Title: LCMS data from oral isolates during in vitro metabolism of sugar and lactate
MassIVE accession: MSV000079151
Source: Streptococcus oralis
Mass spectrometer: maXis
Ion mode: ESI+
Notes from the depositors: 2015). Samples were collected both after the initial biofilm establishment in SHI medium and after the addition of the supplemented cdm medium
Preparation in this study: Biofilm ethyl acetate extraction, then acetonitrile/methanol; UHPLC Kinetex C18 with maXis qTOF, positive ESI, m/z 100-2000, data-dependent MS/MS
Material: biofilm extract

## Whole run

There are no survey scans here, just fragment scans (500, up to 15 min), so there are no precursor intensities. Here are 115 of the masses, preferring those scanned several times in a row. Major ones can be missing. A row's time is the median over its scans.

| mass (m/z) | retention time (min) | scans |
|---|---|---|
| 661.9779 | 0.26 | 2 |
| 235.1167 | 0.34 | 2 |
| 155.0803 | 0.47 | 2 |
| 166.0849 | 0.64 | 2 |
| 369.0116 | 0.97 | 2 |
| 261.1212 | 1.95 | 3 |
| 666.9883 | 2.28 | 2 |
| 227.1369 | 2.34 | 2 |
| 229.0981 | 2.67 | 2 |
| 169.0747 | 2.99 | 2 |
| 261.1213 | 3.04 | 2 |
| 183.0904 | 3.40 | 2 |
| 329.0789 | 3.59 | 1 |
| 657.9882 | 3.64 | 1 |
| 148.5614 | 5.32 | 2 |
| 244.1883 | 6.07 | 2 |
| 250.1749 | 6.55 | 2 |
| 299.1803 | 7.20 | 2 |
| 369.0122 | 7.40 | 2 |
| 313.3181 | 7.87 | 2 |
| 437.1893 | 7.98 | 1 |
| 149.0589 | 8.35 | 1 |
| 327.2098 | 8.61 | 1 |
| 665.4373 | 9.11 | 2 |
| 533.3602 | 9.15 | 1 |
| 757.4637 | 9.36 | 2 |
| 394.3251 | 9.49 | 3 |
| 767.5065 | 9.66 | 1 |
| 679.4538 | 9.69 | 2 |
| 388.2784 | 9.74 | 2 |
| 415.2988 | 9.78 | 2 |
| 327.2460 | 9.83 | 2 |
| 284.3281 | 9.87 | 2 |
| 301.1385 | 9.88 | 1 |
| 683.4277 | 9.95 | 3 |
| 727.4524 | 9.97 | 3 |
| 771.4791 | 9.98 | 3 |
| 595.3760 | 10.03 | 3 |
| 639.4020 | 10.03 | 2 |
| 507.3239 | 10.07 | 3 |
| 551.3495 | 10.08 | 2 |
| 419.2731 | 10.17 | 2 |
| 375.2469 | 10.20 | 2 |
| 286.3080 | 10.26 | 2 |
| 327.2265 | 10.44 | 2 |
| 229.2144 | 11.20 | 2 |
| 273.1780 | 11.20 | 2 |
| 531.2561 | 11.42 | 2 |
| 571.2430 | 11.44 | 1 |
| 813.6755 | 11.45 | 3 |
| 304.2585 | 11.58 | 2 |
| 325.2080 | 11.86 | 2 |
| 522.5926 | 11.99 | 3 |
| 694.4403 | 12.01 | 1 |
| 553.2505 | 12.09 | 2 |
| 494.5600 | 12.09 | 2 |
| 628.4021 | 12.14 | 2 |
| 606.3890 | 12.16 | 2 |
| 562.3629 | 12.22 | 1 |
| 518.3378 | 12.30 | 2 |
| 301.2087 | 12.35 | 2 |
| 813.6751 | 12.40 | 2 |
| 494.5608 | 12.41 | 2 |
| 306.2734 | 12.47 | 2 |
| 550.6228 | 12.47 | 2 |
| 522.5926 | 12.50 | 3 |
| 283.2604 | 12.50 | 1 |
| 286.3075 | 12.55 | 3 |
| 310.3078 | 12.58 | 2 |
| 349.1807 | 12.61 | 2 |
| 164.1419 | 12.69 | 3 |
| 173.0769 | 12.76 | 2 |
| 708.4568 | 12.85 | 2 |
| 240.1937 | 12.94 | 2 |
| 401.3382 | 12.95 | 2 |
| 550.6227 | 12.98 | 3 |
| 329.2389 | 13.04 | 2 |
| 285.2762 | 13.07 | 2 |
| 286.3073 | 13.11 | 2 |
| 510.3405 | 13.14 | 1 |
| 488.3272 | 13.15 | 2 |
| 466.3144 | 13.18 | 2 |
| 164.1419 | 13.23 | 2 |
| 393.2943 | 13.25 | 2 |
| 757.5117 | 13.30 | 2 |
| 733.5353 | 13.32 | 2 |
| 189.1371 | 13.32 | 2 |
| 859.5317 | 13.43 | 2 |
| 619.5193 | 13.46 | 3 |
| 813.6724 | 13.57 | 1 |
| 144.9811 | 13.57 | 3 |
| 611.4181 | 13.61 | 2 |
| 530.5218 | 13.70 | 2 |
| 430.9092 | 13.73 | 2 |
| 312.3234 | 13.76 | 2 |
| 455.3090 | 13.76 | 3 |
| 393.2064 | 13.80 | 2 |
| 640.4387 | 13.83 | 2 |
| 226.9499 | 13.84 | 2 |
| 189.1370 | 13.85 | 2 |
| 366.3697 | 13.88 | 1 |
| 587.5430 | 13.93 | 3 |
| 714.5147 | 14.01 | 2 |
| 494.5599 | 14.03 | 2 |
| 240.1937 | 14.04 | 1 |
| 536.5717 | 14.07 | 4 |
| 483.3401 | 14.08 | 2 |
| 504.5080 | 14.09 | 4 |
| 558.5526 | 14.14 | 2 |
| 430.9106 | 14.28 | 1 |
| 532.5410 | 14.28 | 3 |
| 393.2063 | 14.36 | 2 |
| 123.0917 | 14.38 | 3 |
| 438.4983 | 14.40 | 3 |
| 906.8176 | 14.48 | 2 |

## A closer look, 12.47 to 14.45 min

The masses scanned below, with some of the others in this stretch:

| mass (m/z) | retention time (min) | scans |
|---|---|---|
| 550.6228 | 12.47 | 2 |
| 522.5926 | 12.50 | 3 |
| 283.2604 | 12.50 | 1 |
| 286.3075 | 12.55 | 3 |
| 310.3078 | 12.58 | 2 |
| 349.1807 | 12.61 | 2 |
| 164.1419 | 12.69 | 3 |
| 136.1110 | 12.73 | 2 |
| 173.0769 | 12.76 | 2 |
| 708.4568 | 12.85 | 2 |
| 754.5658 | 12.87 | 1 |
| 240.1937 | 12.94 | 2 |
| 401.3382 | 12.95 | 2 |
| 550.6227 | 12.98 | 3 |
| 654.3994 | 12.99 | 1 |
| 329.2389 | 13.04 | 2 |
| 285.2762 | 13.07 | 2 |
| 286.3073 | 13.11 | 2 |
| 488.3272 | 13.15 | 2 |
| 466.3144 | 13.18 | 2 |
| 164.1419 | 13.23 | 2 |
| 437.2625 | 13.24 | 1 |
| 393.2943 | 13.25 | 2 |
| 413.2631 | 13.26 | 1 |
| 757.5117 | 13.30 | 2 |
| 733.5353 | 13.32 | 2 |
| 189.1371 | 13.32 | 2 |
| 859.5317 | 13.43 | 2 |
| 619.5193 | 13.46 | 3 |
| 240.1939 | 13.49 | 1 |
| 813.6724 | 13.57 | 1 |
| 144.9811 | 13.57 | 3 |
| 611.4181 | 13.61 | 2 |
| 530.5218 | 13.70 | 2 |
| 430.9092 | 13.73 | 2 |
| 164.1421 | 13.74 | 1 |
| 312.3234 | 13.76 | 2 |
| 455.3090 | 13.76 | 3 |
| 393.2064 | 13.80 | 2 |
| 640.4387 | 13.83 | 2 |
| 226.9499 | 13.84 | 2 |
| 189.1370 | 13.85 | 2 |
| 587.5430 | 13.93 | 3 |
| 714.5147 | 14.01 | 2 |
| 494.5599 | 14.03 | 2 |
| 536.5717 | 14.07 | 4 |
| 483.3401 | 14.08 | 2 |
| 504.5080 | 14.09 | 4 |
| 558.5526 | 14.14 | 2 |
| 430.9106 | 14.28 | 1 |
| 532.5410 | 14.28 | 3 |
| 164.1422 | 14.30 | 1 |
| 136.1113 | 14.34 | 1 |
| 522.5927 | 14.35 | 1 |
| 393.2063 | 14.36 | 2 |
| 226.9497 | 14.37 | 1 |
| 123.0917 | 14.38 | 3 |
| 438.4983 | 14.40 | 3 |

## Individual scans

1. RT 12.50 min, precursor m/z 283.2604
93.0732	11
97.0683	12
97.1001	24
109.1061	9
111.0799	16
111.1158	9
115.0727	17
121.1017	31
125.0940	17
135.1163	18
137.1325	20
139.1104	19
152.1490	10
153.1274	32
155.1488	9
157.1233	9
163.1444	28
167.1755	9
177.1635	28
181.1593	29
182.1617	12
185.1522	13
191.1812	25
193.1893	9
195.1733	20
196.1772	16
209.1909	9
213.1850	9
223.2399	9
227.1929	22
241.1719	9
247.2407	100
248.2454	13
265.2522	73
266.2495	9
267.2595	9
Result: Small ions: 111.1158 C8H15+, 97.1001 C7H13+.

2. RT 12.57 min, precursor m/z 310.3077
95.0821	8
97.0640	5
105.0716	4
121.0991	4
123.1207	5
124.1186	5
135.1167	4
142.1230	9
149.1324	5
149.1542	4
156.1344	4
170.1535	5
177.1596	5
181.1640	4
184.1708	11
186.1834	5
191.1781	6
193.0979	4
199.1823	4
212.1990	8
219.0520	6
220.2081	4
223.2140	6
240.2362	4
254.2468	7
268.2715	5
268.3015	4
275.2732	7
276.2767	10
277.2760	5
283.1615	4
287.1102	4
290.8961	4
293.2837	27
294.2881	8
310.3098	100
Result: A weak lead: FA 20:1 amide, C20H39NO, [M+H]+. This scan alone may not settle the call.
Peaks:
  310.3098 = C20H40NO+ precursor
  293.2837 = C20H37O+
  275.2732 = C20H35+
  268.3015 = C18H38N+
  254.2468 = C16H32NO+
  212.1990 = C13H26NO+
  186.1834 = C11H24NO+
  184.1708 = C11H22NO+
  170.1535 = C10H20NO+
  149.1324 = C11H17+
  142.1230 = C8H16NO+
  135.1167 = C10H15+
  121.0991 = C9H13+
  97.0640 = C6H9O+

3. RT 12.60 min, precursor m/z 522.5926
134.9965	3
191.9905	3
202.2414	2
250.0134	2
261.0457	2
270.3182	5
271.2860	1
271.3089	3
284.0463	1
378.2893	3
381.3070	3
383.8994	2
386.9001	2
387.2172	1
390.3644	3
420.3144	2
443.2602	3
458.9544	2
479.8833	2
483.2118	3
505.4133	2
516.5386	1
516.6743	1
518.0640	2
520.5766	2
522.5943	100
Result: Best ion formula, uncertain: C36H76N+. This scan alone may not settle the call.

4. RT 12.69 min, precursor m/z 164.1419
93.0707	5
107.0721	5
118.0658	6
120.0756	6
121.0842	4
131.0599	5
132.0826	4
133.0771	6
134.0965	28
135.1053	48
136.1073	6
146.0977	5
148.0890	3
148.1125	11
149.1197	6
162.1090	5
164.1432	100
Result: Ion C11H18N+, likely [M+H]+ of C11H17N; structure open. Likely class: Pyridines and derivatives.
Peaks:
  164.1432 = C11H18N+ precursor
  148.1125 = C10H14N+
  134.0965 = C9H12N+
  93.0707 = C7H9+

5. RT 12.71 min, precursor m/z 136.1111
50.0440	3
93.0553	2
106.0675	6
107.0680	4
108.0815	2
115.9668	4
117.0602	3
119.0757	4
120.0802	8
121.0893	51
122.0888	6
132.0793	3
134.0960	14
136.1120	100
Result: The ion is C9H14N+. This scan alone may not settle the call.
Peaks:
  136.1120 = C9H14N+ precursor
  120.0802 = C8H10N+
  108.0815 = C7H10N+

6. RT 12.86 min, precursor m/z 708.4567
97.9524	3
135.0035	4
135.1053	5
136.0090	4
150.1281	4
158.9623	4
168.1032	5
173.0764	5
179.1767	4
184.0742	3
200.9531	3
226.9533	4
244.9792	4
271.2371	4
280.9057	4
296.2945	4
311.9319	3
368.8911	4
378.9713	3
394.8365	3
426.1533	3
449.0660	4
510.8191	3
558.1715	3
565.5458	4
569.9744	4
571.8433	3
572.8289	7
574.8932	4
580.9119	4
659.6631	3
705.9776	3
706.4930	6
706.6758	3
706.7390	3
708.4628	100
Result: Best ion formula, uncertain: C39H67NO8P+. This scan alone may not settle the call.

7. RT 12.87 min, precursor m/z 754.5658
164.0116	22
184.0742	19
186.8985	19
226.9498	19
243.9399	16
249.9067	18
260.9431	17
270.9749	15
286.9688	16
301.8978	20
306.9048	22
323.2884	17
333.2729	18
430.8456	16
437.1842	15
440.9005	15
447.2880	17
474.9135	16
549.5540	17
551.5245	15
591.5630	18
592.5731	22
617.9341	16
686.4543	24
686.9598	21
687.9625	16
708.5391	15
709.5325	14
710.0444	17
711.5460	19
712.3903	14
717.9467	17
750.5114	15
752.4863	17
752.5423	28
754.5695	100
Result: Best ion formula, uncertain: C41H82NNaO7P+. This ion alone may not settle the call. Some main peaks are unassigned, so the spectrum may be mixed.

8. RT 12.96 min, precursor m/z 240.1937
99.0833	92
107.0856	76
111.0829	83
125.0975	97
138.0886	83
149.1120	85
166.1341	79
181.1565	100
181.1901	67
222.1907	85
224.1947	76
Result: Best ion formula, uncertain: C14H26NO2+. This scan alone may not settle the call.

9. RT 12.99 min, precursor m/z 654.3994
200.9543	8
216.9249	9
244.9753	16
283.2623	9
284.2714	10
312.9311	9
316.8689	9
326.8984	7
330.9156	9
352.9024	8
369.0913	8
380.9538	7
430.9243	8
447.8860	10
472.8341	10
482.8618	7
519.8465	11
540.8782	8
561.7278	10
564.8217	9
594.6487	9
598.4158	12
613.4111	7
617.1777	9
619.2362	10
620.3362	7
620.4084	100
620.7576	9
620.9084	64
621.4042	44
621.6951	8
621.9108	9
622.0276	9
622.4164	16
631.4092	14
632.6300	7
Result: Mass differences fit H2S to 620.4084.

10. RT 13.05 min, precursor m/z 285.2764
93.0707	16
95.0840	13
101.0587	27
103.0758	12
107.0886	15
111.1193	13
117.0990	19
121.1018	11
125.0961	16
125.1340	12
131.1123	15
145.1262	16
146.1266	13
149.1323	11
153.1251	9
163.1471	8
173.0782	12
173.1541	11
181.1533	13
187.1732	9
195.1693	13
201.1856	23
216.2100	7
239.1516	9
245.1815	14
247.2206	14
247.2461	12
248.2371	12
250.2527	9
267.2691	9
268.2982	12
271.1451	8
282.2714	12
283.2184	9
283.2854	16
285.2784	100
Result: Best ion formula, uncertain: C18H37O2+. This scan alone may not settle the call.

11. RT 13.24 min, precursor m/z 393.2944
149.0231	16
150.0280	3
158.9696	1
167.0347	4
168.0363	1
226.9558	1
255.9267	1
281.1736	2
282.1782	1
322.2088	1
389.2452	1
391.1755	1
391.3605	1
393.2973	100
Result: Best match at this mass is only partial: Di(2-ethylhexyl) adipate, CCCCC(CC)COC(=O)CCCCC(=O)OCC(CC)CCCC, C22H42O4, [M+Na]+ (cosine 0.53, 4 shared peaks).

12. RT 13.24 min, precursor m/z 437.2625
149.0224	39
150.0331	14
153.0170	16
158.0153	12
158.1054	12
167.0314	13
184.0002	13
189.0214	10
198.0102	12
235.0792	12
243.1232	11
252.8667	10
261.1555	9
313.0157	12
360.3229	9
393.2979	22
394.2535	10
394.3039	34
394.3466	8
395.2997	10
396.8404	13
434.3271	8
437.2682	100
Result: Best ion formula, uncertain: C26H38NaO4+. This ion alone may not settle the call.

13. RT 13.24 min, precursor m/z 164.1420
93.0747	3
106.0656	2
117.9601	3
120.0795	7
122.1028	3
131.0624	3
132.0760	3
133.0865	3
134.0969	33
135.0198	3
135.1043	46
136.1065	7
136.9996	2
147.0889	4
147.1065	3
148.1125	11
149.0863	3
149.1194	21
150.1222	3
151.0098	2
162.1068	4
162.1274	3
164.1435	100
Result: Ion C11H18N+, likely [M+H]+ of C11H17N; structure open.
Peaks:
  164.1435 = C11H18N+ precursor
  148.1125 = C10H14N+
  134.0969 = C9H12N+
  120.0795 = C8H10N+
  106.0656 = C7H8N+

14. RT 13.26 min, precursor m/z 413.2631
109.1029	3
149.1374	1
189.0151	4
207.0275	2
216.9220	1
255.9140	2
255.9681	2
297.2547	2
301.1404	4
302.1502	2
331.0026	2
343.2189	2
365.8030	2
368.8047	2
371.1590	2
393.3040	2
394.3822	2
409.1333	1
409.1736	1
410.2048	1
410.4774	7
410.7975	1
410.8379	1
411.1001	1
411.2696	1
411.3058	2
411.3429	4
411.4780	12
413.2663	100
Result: The ion is C24H38NaO4+. This scan alone may not settle the call.

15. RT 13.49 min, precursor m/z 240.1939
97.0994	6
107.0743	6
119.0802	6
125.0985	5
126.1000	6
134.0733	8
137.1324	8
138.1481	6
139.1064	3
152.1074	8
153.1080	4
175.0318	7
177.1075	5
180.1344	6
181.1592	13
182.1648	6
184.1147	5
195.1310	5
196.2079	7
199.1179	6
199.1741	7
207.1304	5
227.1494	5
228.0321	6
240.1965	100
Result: Best ion formula, uncertain: C14H26NO2+. This scan alone may not settle the call.

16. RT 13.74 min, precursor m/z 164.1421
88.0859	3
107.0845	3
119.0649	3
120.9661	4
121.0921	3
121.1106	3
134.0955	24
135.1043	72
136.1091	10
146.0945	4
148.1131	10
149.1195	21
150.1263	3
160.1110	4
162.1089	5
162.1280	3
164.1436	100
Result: Ion C11H18N+, likely [M+H]+ of C11H17N; structure open. Likely class: Pyridines and derivatives.
Peaks:
  164.1436 = C11H18N+ precursor
  150.1263 = C10H16N+
  148.1131 = C10H14N+
  134.0955 = C9H12N+
  107.0845 = C8H11+

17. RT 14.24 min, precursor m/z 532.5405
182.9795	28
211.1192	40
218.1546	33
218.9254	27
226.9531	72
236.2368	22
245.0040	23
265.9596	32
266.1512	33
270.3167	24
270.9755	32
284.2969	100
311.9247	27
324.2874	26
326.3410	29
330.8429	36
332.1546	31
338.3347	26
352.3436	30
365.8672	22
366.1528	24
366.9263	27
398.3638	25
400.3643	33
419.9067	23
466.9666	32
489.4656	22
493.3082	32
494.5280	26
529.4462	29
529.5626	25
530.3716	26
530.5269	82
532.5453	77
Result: Best ion formula, uncertain: C34H71NNaO+. This ion alone may not settle the call. Some main peaks are unassigned, so the spectrum may be mixed.

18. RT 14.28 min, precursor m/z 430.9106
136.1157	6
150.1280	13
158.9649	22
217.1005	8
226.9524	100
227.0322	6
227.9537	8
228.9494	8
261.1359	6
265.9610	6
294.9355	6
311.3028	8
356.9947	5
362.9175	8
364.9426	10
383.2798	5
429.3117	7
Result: Reads as salt cluster ion. This scan alone may not settle the call.

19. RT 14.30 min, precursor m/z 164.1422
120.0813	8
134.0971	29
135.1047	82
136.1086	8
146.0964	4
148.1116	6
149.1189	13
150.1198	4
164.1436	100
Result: Ion C11H18N+, likely [M+H]+ of C11H17N; structure open. Likely class: Pyridines and derivatives.
Peaks:
  164.1436 = C11H18N+ precursor
  148.1116 = C10H14N+
  134.0971 = C9H12N+
  120.0813 = C8H10N+

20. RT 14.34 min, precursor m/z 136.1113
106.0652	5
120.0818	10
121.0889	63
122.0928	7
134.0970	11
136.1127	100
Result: The ion is C9H14N+. Likely class: Pyridines and derivatives.
Peaks:
  136.1127 = C9H14N+ precursor
  120.0818 = C8H10N+
  106.0652 = C7H8N+

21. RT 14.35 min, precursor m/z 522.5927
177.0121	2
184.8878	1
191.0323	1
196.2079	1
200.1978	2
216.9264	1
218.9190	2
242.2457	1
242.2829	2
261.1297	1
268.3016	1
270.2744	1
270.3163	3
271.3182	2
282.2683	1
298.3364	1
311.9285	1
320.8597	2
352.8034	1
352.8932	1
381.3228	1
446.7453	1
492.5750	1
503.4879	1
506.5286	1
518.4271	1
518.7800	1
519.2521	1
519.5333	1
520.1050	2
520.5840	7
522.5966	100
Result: Best ion formula, uncertain: C36H76N+. This scan alone may not settle the call.

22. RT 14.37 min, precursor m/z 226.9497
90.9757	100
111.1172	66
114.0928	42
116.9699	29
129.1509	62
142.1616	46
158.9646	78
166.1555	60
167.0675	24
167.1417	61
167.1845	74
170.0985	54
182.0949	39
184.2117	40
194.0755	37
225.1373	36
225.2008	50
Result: Not annotated.

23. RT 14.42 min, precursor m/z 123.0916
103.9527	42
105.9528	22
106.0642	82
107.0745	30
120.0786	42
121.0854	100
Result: Ion C7H11N2+, likely [M+H]+ of C7H10N2; structure open.

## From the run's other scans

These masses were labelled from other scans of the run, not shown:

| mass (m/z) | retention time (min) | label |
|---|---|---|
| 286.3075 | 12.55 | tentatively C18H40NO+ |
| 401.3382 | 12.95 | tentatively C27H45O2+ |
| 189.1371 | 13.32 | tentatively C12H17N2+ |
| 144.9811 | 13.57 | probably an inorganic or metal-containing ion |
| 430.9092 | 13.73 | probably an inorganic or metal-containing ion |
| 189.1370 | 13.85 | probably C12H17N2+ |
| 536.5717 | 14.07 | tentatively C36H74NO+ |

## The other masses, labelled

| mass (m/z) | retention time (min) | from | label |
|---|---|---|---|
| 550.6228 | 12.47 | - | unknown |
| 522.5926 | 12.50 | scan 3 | tentatively C36H76N+ |
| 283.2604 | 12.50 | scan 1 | unknown |
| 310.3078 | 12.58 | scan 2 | tentatively FA 20:1 amide, C20H39NO [M+H]+ |
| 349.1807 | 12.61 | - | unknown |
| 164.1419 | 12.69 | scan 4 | probably C11H17N [M+H]+ |
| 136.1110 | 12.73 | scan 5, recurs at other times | probably C9H14N+ (perhaps background, or a peak's tail) |
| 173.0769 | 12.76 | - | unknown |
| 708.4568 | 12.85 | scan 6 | tentatively C39H67NO8P+ |
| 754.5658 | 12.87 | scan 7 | tentatively C41H82NNaO7P+ (the spectrum may be mixed) |
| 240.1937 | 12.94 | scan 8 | tentatively C14H26NO2+ |
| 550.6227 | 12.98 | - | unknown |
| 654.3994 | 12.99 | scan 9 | unknown |
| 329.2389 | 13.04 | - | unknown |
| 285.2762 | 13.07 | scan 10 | tentatively C18H37O2+ |
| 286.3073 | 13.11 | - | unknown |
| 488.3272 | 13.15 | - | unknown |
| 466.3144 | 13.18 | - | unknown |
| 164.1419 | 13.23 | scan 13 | probably C11H17N [M+H]+ |
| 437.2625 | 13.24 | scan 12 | tentatively C26H38NaO4+ |
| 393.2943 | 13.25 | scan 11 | unknown |
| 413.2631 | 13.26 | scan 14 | probably C24H38NaO4+ |
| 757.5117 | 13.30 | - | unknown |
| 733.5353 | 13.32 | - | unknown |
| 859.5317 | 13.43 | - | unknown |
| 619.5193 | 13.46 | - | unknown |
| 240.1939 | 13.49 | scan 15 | tentatively C14H26NO2+ |
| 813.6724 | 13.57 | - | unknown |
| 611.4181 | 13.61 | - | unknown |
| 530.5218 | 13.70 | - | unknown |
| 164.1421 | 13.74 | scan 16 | probably C11H17N [M+H]+ |
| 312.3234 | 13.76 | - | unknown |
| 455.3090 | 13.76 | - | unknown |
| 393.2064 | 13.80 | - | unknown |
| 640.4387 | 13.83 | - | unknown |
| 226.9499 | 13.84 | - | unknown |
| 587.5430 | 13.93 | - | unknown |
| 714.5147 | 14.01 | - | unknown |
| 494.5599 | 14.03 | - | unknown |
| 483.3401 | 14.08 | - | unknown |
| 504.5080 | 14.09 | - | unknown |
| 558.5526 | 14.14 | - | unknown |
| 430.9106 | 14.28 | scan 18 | probably a salt cluster ion |
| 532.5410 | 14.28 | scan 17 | tentatively C34H71NNaO+ (the spectrum may be mixed) |
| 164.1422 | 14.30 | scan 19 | probably C11H17N [M+H]+ |
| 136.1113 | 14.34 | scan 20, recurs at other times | C9H14N+ (perhaps background, or a peak's tail) |
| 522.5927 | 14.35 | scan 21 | tentatively C36H76N+ |
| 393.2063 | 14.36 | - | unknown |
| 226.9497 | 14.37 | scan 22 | unknown |
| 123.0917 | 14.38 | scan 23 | probably C7H10N2 [M+H]+ |
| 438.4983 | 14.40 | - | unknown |